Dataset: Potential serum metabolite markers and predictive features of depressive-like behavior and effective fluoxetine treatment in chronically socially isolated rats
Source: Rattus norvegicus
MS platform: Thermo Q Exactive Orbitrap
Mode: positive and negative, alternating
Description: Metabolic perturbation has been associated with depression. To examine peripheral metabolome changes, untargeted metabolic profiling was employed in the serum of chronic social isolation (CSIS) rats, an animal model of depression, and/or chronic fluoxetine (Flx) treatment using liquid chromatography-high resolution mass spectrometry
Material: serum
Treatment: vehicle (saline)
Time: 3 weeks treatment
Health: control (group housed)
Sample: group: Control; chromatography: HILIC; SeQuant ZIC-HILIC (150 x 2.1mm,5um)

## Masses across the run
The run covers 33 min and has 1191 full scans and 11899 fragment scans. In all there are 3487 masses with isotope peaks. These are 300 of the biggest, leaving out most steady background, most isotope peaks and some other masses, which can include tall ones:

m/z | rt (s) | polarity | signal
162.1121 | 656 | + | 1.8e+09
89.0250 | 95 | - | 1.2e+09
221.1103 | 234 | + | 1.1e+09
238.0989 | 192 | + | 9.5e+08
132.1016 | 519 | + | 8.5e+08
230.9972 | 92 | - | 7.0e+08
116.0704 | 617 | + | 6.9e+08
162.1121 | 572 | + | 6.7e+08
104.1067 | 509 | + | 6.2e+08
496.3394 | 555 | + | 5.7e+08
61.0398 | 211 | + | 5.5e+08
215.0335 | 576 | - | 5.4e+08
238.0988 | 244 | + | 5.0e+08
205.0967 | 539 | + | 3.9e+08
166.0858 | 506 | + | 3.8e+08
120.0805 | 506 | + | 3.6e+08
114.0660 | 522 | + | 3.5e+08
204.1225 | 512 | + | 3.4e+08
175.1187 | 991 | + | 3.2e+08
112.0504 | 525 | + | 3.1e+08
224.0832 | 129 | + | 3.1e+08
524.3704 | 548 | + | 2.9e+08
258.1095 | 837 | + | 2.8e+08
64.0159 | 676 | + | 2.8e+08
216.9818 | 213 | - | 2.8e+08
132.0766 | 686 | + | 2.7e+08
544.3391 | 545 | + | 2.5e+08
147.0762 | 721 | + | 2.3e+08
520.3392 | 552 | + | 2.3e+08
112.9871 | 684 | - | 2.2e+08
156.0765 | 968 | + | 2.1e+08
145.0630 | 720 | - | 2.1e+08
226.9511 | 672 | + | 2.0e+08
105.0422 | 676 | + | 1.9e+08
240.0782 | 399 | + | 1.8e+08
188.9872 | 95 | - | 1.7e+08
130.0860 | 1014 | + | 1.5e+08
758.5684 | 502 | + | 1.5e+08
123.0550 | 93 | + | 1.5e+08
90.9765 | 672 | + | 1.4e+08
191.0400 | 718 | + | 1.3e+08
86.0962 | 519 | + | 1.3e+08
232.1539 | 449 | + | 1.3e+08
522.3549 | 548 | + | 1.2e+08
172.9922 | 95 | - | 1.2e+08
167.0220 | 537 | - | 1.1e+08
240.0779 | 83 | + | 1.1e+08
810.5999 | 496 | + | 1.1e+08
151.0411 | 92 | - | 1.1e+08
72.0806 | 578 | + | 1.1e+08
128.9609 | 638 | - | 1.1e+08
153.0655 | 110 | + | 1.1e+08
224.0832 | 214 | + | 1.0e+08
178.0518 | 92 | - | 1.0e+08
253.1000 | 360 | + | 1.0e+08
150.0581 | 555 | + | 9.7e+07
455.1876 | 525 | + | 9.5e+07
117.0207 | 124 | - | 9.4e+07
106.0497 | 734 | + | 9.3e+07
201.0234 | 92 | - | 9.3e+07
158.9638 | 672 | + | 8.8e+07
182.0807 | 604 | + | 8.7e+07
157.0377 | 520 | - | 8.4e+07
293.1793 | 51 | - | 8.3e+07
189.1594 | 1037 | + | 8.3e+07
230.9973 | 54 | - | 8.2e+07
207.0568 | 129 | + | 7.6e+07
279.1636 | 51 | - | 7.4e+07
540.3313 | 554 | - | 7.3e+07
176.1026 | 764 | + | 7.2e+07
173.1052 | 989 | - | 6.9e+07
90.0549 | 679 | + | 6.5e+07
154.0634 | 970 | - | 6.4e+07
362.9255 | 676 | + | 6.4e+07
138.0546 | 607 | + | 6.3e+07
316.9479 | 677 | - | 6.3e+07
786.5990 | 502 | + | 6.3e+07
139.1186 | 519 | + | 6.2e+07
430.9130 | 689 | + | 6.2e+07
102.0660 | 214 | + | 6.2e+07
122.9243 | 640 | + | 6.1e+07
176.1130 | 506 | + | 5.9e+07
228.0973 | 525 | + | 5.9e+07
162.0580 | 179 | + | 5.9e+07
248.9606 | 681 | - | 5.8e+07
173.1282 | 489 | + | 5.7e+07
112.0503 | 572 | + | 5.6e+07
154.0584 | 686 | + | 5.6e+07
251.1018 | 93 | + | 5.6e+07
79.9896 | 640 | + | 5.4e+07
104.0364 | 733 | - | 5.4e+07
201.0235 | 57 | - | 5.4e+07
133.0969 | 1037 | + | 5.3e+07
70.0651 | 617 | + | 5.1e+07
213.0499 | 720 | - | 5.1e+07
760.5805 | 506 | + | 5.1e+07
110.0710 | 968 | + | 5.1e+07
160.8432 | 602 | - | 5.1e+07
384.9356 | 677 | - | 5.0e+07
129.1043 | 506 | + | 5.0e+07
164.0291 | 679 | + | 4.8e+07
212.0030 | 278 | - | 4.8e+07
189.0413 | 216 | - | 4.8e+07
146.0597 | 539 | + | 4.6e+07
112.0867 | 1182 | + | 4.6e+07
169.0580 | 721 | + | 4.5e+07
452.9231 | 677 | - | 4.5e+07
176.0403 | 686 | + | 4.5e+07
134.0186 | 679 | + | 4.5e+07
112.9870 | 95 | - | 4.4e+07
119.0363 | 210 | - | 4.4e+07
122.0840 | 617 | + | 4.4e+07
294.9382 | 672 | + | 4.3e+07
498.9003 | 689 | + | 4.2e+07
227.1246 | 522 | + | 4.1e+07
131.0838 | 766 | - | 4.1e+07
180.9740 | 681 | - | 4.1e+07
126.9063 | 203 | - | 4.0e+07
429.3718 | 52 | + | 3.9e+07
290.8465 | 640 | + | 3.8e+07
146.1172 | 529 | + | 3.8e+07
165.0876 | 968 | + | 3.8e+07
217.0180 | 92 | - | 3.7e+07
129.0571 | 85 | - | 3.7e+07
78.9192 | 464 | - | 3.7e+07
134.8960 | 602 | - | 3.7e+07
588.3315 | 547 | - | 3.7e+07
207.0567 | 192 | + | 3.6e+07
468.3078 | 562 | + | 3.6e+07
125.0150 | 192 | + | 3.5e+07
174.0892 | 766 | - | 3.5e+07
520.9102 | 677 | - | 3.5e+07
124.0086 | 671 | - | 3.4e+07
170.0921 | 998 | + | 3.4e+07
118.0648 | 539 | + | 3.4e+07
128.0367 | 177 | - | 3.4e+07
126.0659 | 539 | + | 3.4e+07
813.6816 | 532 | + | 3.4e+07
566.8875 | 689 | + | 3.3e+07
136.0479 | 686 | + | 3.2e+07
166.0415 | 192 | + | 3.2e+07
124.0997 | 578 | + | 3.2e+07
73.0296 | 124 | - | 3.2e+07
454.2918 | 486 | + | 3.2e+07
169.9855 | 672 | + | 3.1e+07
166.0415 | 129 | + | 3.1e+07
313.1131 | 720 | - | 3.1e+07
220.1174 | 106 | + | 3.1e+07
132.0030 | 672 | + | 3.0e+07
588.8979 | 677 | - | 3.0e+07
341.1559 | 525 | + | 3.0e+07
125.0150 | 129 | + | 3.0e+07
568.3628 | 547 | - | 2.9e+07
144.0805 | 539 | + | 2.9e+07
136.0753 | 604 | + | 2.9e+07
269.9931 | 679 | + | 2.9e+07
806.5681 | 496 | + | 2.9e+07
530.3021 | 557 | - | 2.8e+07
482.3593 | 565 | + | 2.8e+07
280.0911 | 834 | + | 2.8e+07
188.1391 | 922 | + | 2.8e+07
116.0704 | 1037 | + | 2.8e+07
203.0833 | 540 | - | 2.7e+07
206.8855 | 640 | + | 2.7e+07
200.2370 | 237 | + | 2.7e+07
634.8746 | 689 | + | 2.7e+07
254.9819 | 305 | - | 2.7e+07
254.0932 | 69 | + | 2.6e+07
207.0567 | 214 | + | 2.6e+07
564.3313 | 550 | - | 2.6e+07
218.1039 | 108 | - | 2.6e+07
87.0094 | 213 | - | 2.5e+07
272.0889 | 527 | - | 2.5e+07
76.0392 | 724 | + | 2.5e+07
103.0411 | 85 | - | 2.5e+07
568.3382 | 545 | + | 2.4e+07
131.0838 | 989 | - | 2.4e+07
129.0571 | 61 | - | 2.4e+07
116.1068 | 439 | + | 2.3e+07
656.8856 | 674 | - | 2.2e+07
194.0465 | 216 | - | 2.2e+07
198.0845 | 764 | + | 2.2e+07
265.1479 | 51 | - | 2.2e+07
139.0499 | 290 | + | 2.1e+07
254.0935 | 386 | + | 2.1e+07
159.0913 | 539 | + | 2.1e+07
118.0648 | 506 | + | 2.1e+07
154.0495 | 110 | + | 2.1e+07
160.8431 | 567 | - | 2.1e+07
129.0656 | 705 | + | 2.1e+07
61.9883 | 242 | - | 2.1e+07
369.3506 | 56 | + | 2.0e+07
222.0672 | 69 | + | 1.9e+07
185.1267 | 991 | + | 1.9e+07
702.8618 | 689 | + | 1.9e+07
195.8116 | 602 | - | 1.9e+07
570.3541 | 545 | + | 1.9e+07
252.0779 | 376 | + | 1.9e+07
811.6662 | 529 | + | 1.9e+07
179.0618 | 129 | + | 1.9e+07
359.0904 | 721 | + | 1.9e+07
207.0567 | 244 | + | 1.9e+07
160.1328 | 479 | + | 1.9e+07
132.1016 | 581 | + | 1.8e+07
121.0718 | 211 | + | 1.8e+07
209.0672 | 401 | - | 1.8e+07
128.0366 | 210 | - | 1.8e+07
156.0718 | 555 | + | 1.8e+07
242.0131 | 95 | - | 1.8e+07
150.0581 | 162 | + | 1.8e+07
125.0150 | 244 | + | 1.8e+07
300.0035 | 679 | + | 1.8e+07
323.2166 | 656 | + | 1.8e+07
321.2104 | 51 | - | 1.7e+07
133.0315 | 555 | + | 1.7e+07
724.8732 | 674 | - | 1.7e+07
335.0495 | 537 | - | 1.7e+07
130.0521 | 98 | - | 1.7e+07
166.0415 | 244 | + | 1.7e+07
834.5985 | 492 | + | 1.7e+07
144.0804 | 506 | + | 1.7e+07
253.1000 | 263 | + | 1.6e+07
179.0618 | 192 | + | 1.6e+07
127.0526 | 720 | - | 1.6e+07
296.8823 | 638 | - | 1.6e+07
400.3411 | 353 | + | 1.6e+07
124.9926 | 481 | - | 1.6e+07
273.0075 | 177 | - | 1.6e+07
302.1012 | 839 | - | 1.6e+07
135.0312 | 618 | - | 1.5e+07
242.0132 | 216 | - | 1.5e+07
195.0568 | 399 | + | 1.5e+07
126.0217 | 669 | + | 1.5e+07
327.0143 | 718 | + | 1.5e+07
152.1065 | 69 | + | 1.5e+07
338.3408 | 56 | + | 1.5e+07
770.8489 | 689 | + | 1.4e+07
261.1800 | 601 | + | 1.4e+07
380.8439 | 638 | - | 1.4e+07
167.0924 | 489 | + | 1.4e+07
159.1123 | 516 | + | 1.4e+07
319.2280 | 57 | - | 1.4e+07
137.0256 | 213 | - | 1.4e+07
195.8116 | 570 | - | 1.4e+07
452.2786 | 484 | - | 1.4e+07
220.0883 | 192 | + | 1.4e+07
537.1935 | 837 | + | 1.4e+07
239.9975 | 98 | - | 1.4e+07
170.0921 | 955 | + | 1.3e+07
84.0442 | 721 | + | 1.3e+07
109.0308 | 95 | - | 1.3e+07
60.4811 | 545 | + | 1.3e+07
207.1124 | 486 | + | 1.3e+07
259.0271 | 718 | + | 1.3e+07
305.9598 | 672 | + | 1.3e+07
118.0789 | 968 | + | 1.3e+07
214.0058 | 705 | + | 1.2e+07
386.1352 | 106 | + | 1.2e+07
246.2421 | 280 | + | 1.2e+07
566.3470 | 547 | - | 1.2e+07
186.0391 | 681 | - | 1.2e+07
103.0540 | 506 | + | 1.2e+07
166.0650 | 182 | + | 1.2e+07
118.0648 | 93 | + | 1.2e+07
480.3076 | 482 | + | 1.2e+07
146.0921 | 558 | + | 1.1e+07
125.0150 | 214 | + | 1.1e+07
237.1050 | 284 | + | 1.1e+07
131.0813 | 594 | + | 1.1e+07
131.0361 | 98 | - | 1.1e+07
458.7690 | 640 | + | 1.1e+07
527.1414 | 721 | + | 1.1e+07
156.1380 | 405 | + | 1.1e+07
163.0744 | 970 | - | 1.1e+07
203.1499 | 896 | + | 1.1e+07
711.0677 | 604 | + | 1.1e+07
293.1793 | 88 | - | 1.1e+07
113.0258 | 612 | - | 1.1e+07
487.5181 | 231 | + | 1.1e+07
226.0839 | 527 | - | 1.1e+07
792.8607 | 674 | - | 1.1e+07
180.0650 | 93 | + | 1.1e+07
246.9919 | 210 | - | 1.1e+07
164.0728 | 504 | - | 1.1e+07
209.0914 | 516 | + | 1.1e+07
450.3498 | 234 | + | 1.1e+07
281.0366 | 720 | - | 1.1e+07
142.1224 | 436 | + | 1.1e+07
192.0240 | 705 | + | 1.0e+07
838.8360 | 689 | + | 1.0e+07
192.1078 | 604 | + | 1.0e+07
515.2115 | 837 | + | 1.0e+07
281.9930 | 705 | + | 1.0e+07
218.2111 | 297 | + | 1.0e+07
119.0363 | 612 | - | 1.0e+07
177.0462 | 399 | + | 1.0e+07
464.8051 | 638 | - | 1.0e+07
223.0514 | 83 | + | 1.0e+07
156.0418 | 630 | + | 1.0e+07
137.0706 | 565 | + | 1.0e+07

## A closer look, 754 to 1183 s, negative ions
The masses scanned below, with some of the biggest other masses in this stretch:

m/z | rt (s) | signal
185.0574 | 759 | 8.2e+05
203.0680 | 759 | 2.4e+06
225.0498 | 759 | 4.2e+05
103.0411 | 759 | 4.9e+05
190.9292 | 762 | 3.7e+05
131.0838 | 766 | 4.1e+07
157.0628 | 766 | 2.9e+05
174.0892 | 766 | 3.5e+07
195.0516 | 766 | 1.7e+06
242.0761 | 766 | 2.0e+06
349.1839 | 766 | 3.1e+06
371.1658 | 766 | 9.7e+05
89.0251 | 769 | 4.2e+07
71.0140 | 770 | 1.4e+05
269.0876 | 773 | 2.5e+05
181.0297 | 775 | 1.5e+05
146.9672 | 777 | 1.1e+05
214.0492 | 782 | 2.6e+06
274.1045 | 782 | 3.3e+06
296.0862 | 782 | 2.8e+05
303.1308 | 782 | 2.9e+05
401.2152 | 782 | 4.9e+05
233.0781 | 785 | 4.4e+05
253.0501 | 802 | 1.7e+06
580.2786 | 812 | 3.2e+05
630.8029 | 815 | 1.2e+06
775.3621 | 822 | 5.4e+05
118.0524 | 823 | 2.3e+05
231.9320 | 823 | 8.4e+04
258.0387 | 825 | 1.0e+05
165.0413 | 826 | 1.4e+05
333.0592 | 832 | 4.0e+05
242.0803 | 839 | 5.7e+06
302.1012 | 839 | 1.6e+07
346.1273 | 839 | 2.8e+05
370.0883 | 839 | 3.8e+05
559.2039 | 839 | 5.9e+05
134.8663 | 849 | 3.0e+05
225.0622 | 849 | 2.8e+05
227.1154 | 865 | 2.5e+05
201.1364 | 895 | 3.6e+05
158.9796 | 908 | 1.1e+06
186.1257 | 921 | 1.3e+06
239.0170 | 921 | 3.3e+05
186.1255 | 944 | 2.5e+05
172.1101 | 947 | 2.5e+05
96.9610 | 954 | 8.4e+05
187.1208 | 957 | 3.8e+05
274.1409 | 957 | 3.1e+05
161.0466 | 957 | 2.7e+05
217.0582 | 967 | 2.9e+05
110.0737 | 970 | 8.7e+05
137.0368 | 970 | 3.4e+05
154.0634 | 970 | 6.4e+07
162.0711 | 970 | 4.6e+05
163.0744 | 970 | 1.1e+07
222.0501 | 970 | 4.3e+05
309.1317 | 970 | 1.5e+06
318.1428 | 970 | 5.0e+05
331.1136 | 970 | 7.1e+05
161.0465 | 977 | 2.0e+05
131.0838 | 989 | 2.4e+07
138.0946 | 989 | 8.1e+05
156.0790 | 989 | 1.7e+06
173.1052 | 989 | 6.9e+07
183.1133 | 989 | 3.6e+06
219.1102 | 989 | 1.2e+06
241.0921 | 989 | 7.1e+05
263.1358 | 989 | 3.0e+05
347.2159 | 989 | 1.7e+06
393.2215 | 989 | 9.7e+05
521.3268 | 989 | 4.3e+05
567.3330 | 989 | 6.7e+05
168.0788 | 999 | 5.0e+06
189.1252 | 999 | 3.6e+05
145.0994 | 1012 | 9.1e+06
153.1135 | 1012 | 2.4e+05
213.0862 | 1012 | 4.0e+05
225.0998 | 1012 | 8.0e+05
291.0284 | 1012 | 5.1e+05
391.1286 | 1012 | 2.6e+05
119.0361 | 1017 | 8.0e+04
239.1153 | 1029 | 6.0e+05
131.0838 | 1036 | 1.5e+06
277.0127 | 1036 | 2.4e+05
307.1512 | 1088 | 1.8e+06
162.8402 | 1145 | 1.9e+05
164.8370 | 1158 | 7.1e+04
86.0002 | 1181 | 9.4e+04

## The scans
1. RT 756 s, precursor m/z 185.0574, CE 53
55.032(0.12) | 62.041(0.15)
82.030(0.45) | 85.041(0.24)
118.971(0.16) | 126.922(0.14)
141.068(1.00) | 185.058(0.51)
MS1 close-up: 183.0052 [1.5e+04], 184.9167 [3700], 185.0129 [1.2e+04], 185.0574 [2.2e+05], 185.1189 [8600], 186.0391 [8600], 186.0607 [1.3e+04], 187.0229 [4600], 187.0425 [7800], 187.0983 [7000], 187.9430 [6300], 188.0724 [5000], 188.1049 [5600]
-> Neutral losses: CO2 to 141.068.

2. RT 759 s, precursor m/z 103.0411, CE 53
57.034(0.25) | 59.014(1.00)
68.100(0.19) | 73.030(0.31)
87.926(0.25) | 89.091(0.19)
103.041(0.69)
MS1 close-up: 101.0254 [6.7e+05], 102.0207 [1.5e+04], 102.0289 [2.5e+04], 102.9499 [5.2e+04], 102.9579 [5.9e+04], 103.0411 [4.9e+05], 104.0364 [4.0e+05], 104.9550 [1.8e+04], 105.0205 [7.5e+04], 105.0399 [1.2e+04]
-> Not annotated.

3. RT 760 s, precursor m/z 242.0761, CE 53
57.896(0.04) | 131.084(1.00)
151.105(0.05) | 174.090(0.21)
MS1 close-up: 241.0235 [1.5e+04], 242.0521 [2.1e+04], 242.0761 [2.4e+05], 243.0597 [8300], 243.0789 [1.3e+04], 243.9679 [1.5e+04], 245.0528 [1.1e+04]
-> Best ion formula, uncertain: C7H13N3NaO5-. Another ion of the same compound would help confirm this.
Peak assignments: 131.084: C5H11N2O2-; 174.090: C6H12N3O3- loss of CHNaO2

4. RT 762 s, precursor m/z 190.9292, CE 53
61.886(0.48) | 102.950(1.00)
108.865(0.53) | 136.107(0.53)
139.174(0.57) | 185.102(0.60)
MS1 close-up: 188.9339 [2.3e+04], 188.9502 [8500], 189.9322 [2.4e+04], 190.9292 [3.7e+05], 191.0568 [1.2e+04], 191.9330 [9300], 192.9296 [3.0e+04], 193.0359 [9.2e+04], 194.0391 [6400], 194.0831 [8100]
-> Likely inorganic or metal-containing ion. This scan alone may not settle the call.

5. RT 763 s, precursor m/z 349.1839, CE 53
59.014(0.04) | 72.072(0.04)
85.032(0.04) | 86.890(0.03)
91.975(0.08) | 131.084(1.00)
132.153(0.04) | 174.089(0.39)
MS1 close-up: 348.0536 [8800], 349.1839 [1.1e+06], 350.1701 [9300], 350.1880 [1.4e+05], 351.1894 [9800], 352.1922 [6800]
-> Best ion formula, uncertain: C12H25N6O6-. Class: Carboxylic acids and derivatives.
Peak assignments: 131.084: C5H11N2O2-; 174.089: C6H12N3O3-

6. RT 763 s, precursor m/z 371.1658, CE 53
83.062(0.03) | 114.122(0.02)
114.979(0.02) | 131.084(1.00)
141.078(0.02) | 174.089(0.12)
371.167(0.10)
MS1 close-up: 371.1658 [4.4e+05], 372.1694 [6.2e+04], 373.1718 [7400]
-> Best ion formula, uncertain: C12H24N6NaO6-. Another ion of the same compound would help confirm this.
Peak assignments: 174.089: C6H12N3O3-; 371.167: C12H24N6NaO6- precursor

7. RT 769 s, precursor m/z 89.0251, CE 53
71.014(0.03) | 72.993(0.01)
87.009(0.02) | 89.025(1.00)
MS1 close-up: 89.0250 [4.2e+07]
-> Ion C3H5O3-, likely [M-H]- of C3H6O3; structure open.
Candidates for C3H6O3 [M-H]-, with the chance of each: Lactic acid, CC(O)C(=O)O, p=0.17; 1,1-dihydroxypropan-2-one, CC(=O)C(O)O, p=0.08; Dihydroxyacetone, O=C(CO)CO, p=0.06; prop-2-ene-1,1,2-triol, C=C(O)C(O)O, p=0.05; 3,3-dihydroxypropanal, O=CCC(O)O, p=0.04; not listed, p=0.60
Peak assignments: 71.014: C3H3O2- loss of H2O; 72.993: C2HO3- loss of CH4; 89.025: C3H5O3- precursor

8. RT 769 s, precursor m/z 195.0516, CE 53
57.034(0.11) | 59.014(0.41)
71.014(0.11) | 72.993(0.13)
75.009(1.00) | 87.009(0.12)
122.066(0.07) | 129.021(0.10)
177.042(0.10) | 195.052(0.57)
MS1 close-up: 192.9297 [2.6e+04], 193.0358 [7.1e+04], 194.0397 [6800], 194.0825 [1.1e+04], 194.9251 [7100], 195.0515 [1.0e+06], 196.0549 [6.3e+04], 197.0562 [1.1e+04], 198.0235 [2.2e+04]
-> The ion is C6H11O7-.
Peak assignments: 57.034: C3H5O-; 59.014: C2H3O2-; 71.014: C3H3O2-; 72.993: C2HO3-; 75.009: C2H3O3-; 87.009: C3H3O3-; 195.052: C6H11O7- precursor

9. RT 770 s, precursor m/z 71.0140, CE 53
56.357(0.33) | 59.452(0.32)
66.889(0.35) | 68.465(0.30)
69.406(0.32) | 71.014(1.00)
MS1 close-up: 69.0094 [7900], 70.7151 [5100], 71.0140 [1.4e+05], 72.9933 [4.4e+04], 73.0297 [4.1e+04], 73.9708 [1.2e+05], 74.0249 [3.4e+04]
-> Best ion formula, uncertain: C3H3O2-. Another ion of the same compound would help confirm this. Much of the strong signal is not assigned to this ion.

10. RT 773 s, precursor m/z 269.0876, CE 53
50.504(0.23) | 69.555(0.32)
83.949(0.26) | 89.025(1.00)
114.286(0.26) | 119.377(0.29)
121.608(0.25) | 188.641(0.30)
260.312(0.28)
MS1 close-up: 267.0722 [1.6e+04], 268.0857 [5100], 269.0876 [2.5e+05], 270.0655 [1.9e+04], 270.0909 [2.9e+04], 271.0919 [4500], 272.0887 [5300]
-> Best ion formula, uncertain: C9H17O9-. Much of the strong signal is not assigned to this ion.

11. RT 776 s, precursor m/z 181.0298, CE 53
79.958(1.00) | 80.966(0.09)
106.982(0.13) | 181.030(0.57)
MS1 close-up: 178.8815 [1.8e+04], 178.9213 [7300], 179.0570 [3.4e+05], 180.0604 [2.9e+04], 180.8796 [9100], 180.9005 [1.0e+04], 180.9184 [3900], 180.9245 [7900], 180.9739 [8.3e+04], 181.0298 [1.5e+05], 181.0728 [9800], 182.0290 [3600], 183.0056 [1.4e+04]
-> Tentatively NC(=O)CNCCS(=O)(=O)O or a related isomer (C4H10N2O4S, [M-H]-).
Candidates for C4H10N2O4S [M-H]-, with the chance of each: NC(=O)CNCCS(=O)(=O)O, p=0.41; 2-[(2-aminoacetyl)amino]ethanesulfonic acid, NCC(=O)NCCS(=O)(=O)O, p=0.04; not listed, p=0.55
Peak assignments: 80.966: HO3S-; 181.030: C4H9N2O4S- precursor

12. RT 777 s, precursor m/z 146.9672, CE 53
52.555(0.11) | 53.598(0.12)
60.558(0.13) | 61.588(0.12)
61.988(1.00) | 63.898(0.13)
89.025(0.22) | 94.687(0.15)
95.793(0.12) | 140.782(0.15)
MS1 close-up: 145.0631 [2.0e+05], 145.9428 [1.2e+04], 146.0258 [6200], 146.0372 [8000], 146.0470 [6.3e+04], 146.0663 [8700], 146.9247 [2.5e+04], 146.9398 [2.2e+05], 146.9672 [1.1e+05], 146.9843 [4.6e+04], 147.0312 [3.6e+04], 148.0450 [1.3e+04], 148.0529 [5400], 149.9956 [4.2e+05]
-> Likely inorganic or metal-containing ion. This scan alone may not settle the call. The spectrum may be mixed.

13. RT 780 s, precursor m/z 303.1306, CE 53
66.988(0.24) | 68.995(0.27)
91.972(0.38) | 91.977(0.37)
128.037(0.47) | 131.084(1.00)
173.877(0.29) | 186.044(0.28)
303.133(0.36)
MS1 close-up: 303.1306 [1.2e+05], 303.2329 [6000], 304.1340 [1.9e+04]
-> Best ion formula, uncertain: C11H19N4O6-. This scan alone may not settle the call.
Candidates for C11H20N4O6 [M-H]-, with the chance of each: gamma-glutamylcitrulline, NC(=O)NCCCC(NC(=O)CCC(N)C(=O)O)C(=O)O, p=0.27; nopaline, N=C(NCCCC(N)C(=O)O)NC(CCC(=O)O)C(=O)O, p=0.03; not listed, p=0.70
Peak assignments: 128.037: C5H6NO3-; 131.084: C5H11N2O2-; 186.044: C10H6N2O2-•; 303.133: C11H19N4O6- precursor

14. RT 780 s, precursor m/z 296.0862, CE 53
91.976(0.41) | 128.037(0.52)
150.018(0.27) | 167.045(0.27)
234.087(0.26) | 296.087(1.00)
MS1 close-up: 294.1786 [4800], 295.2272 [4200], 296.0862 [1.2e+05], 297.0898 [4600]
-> Best ion formula, uncertain: C10H15N3NaO6-. Class: Carboxylic acids and derivatives. Another ion of the same compound would help confirm this.
Peak assignments: 128.037: C5H6NO3-; 150.018: C5H5NNaO3-; 167.045: C5H8N2NaO3-; 234.087: C9H13N3NaO3- loss of CH2O3; 296.087: C10H15N3NaO6- precursor

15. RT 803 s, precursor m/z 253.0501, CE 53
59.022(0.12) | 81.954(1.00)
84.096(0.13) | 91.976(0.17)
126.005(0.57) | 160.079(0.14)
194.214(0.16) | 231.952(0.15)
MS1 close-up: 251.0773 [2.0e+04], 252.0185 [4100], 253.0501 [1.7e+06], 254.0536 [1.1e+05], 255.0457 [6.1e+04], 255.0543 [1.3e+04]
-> Likely inorganic or metal-containing ion.

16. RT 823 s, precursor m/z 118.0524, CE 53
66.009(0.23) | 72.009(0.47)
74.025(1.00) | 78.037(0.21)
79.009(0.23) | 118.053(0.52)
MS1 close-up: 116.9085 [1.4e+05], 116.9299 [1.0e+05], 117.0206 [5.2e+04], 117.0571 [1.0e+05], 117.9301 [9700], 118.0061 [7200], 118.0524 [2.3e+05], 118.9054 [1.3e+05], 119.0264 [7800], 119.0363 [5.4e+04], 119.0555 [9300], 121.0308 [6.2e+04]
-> Not annotated.

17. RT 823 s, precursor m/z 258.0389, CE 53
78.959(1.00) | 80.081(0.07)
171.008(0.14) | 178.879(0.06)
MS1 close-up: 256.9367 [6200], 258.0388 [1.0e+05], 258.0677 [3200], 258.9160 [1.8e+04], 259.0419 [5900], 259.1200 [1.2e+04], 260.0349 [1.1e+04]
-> Likely inorganic or metal-containing ion.

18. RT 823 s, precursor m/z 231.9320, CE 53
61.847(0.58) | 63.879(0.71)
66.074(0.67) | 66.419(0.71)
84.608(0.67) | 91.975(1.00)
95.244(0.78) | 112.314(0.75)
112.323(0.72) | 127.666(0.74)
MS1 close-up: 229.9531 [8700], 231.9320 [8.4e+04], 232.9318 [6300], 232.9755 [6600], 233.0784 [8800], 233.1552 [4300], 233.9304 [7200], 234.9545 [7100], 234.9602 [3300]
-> Likely inorganic or metal-containing ion. This scan alone may not settle the call.

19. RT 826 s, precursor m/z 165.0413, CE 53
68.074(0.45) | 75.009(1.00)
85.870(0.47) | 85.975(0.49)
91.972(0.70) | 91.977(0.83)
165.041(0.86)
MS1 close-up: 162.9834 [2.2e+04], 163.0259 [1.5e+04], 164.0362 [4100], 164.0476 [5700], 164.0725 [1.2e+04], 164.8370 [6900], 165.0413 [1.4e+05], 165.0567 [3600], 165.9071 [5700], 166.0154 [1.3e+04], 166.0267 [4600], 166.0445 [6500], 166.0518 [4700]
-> Best ion formula, uncertain: C5H9O6-. Much of the strong signal is not assigned to this ion.

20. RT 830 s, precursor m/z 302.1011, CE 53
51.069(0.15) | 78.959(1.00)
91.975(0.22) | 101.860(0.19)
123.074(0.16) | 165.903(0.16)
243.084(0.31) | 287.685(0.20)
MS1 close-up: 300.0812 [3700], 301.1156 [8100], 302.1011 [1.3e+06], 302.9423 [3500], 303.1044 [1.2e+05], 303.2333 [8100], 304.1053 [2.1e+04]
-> Best ion formula, uncertain: C9H21NO8P-. Another ion of the same compound would help confirm this.
Peak assignments: 78.959: O3P-

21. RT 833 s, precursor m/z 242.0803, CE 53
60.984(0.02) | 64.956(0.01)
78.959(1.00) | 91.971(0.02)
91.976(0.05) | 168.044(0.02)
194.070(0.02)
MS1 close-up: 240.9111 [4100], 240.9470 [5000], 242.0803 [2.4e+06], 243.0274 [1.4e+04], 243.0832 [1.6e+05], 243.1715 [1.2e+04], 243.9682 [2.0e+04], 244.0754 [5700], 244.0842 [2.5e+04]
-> Ion C7H17NO6P-, likely [M-H]- of C7H18NO6P; structure open.
Peak assignments: 78.959: O3P-

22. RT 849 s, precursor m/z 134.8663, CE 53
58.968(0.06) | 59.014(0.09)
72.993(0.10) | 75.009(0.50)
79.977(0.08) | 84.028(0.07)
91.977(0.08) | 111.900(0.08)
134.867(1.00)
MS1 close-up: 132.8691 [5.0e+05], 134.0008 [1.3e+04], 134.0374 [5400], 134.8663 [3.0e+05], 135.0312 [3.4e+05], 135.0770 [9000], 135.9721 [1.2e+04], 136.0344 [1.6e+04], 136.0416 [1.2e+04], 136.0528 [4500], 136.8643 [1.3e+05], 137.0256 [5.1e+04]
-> Unknown. The spectrum may be mixed.

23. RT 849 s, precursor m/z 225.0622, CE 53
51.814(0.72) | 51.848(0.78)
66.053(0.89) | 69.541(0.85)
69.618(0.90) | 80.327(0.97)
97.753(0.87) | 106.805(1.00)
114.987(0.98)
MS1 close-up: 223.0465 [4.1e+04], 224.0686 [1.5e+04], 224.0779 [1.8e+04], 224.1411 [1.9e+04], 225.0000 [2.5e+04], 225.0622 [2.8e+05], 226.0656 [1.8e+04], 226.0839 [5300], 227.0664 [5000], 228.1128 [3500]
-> Best ion formula, uncertain: C8H9N4O4-. Another ion of the same compound would help confirm this. Much of the strong signal is not assigned to this ion.

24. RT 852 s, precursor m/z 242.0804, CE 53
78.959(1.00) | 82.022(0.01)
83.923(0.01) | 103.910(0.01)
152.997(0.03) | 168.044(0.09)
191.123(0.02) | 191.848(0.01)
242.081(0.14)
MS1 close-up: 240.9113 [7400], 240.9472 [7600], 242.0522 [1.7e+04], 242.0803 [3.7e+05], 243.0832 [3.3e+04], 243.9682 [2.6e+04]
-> Ion C7H17NO6P-, likely [M-H]- of C7H18NO6P; structure open.
Peak assignments: 78.959: O3P-; 168.044: C4H11NO4P- loss of C3H6O2; 242.081: C7H17NO6P- precursor

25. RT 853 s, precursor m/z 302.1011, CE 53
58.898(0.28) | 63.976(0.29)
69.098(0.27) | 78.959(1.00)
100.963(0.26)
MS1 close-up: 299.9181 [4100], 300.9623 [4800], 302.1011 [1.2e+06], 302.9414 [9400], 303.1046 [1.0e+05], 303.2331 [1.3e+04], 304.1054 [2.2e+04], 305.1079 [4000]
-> The ion is C9H21NO8P-. This scan alone may not settle the call. Much of the strong signal is not assigned to this ion.

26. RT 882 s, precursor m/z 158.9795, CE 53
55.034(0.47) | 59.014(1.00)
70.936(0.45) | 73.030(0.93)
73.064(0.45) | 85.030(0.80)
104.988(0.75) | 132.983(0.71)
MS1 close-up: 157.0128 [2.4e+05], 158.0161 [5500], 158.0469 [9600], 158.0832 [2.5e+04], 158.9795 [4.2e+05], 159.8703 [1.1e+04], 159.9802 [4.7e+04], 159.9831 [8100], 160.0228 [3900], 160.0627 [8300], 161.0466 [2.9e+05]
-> Likely inorganic or metal-containing ion. This scan alone may not settle the call.

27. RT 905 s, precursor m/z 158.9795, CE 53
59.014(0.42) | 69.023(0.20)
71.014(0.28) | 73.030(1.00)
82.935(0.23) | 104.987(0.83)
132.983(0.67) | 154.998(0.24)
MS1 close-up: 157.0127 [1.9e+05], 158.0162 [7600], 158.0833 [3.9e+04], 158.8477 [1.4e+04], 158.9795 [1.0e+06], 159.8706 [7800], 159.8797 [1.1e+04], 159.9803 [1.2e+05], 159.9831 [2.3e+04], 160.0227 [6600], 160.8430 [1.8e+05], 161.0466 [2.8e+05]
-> Likely inorganic or metal-containing ion. This scan alone may not settle the call.

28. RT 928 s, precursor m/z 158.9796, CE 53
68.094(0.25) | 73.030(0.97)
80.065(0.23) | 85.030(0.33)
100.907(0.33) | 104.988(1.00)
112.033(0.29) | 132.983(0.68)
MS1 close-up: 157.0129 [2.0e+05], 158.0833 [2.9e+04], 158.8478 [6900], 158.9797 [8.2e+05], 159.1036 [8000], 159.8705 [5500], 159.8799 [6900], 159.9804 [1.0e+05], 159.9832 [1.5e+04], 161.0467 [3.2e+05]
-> Unknown.

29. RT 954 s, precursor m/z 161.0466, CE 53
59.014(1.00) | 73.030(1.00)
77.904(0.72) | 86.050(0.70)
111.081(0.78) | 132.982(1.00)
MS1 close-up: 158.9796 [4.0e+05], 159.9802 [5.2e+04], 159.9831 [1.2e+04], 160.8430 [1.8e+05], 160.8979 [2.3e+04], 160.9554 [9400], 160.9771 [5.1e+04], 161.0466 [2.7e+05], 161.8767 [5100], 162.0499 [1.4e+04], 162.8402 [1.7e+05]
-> Best ion formula, uncertain: C7H5N4O-. Another ion of the same compound would help confirm this. Much of the strong signal is not assigned to this ion. The spectrum may be mixed.

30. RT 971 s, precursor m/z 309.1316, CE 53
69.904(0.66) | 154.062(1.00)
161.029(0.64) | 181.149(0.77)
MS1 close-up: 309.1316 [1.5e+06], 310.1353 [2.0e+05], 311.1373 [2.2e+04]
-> Best ion formula, uncertain: C12H17N6O4-. Another ion of the same compound would help confirm this. Much of the strong signal is not assigned to this ion.

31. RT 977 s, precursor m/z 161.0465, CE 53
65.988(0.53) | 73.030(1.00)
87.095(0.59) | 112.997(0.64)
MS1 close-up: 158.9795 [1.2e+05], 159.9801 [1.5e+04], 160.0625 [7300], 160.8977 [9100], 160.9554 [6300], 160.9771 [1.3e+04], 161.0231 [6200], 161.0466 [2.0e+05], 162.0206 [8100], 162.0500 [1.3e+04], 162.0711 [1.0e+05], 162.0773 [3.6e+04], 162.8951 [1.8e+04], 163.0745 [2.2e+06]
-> Best ion formula, uncertain: C7H5N4O-. Another ion of the same compound would help confirm this. Much of the strong signal is not assigned to this ion.

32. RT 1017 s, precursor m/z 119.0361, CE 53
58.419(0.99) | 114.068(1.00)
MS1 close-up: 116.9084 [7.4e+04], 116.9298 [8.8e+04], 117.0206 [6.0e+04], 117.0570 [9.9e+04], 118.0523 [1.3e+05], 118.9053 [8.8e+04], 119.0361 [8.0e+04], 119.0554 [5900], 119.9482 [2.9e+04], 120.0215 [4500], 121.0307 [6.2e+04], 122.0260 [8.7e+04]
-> Best ion formula, uncertain: C5H3N4-. Another ion of the same compound would help confirm this. Much of the strong signal is not assigned to this ion. The spectrum may be mixed.

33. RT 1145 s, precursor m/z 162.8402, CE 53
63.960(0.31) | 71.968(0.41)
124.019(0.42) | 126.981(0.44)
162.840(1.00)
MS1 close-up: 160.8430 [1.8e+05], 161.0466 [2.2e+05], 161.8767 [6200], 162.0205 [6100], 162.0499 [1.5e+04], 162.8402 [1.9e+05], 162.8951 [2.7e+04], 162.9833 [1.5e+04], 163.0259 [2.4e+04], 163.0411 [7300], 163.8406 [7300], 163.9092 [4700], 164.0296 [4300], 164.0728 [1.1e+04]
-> Likely inorganic or metal-containing ion.

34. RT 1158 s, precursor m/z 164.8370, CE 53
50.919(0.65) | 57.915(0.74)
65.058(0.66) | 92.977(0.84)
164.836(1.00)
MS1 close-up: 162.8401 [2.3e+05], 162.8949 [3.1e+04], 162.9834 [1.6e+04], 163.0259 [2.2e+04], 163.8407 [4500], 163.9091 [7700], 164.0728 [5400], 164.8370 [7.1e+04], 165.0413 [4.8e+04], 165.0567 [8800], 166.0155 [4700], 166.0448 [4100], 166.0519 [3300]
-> Likely inorganic or metal-containing ion.

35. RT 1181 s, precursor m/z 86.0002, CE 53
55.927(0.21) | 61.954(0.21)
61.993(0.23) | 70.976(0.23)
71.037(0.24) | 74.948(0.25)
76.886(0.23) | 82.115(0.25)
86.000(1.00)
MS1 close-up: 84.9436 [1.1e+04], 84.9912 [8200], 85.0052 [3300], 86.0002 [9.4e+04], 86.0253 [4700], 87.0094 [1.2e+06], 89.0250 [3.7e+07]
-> Likely inorganic or metal-containing ion.

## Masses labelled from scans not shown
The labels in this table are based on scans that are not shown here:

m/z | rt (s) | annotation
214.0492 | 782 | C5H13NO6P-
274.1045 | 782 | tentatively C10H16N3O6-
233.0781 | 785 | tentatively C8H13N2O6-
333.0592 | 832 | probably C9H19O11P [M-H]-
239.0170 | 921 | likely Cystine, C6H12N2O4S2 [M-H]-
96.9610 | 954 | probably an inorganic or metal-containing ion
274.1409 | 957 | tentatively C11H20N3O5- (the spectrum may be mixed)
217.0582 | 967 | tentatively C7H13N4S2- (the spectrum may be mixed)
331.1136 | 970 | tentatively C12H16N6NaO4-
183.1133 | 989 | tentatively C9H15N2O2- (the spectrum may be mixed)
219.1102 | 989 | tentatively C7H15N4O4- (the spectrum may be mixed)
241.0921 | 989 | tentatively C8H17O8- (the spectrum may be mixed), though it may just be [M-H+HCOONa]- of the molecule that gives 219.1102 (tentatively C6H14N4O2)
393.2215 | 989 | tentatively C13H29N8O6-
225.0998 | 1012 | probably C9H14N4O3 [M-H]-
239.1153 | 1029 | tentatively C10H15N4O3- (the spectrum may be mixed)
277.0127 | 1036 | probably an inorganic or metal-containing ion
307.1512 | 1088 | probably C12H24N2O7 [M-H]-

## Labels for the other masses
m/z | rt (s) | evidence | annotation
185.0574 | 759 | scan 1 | unknown
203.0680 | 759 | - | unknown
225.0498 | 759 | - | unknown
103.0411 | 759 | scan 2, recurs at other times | unknown (perhaps background, or a peak's tail)
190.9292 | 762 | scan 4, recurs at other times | probably an inorganic or metal-containing ion (perhaps background, or a peak's tail)
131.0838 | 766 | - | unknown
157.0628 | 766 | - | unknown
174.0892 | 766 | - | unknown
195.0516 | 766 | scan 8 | C6H11O7-
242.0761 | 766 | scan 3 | tentatively C7H13N3NaO5-
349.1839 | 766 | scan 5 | tentatively C12H25N6O6-
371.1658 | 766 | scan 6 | tentatively C12H24N6NaO6-
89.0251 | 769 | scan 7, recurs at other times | probably C3H6O3 [M-H]- (perhaps background, or a peak's tail)
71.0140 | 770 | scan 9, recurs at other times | tentatively C3H3O2- (the spectrum may be mixed) (perhaps background, or a peak's tail)
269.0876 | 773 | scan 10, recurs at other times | tentatively C9H17O9- (the spectrum may be mixed) (perhaps background, or a peak's tail)
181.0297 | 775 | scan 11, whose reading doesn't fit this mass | unknown
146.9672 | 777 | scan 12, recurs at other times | probably an inorganic or metal-containing ion (perhaps background, or a peak's tail)
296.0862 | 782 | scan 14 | tentatively C10H15N3NaO6-
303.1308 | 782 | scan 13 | tentatively C11H19N4O6-
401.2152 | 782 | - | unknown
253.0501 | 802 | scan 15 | probably an inorganic or metal-containing ion
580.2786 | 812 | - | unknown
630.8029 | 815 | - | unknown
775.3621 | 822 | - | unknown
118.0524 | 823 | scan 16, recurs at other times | unknown (perhaps background, or a peak's tail)
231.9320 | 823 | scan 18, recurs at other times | probably an inorganic or metal-containing ion (perhaps background, or a peak's tail)
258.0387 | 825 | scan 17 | probably an inorganic or metal-containing ion
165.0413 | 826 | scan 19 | tentatively C5H9O6- (the spectrum may be mixed)
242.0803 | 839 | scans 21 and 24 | probably C7H18NO6P [M-H]-
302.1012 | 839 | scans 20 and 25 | tentatively C9H21NO8P-
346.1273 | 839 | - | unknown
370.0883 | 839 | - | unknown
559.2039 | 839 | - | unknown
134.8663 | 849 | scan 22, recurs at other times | unknown (perhaps background, or a peak's tail)
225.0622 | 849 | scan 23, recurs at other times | tentatively C8H9N4O4- (the spectrum may be mixed) (perhaps background, or a peak's tail)
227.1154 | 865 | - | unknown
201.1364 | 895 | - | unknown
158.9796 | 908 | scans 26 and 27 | probably an inorganic or metal-containing ion
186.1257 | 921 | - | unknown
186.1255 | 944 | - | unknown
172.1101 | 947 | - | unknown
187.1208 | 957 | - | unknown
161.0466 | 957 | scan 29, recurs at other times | tentatively C7H5N4O- (the spectrum may be mixed) (perhaps background, or a peak's tail)
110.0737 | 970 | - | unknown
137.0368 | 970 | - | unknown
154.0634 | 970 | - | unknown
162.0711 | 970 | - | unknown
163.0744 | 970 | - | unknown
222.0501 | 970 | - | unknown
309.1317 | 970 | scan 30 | tentatively C12H17N6O4- (the spectrum may be mixed)
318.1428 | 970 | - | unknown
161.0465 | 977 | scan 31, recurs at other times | tentatively C7H5N4O- (the spectrum may be mixed) (perhaps background, or a peak's tail)
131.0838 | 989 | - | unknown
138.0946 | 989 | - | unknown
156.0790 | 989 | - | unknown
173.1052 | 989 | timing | probably [M-H]- of the molecule that gives 219.1102 (tentatively C6H14N4O2)
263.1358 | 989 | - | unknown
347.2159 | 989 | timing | probably [2M-H]- of the molecule that gives 219.1102 (tentatively C6H14N4O2)
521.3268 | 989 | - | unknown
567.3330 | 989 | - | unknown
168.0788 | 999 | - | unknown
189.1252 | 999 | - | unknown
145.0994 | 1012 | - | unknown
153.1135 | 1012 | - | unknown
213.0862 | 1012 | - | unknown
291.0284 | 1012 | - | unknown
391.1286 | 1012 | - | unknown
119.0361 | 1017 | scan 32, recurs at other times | tentatively C5H3N4- (the spectrum may be mixed) (perhaps background, or a peak's tail)
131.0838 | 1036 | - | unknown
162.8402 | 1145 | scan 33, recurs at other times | probably an inorganic or metal-containing ion (perhaps background, or a peak's tail)
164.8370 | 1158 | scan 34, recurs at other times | probably an inorganic or metal-containing ion (perhaps background, or a peak's tail)
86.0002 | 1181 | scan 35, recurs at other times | probably an inorganic or metal-containing ion (perhaps background, or a peak's tail)

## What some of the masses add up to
- At 989 s, 3 masses probably come from one molecule, C6H14N4O2: 219.1102 [M+HCOO]-, 173.1052 [M-H]- and 347.2159 [2M-H]-.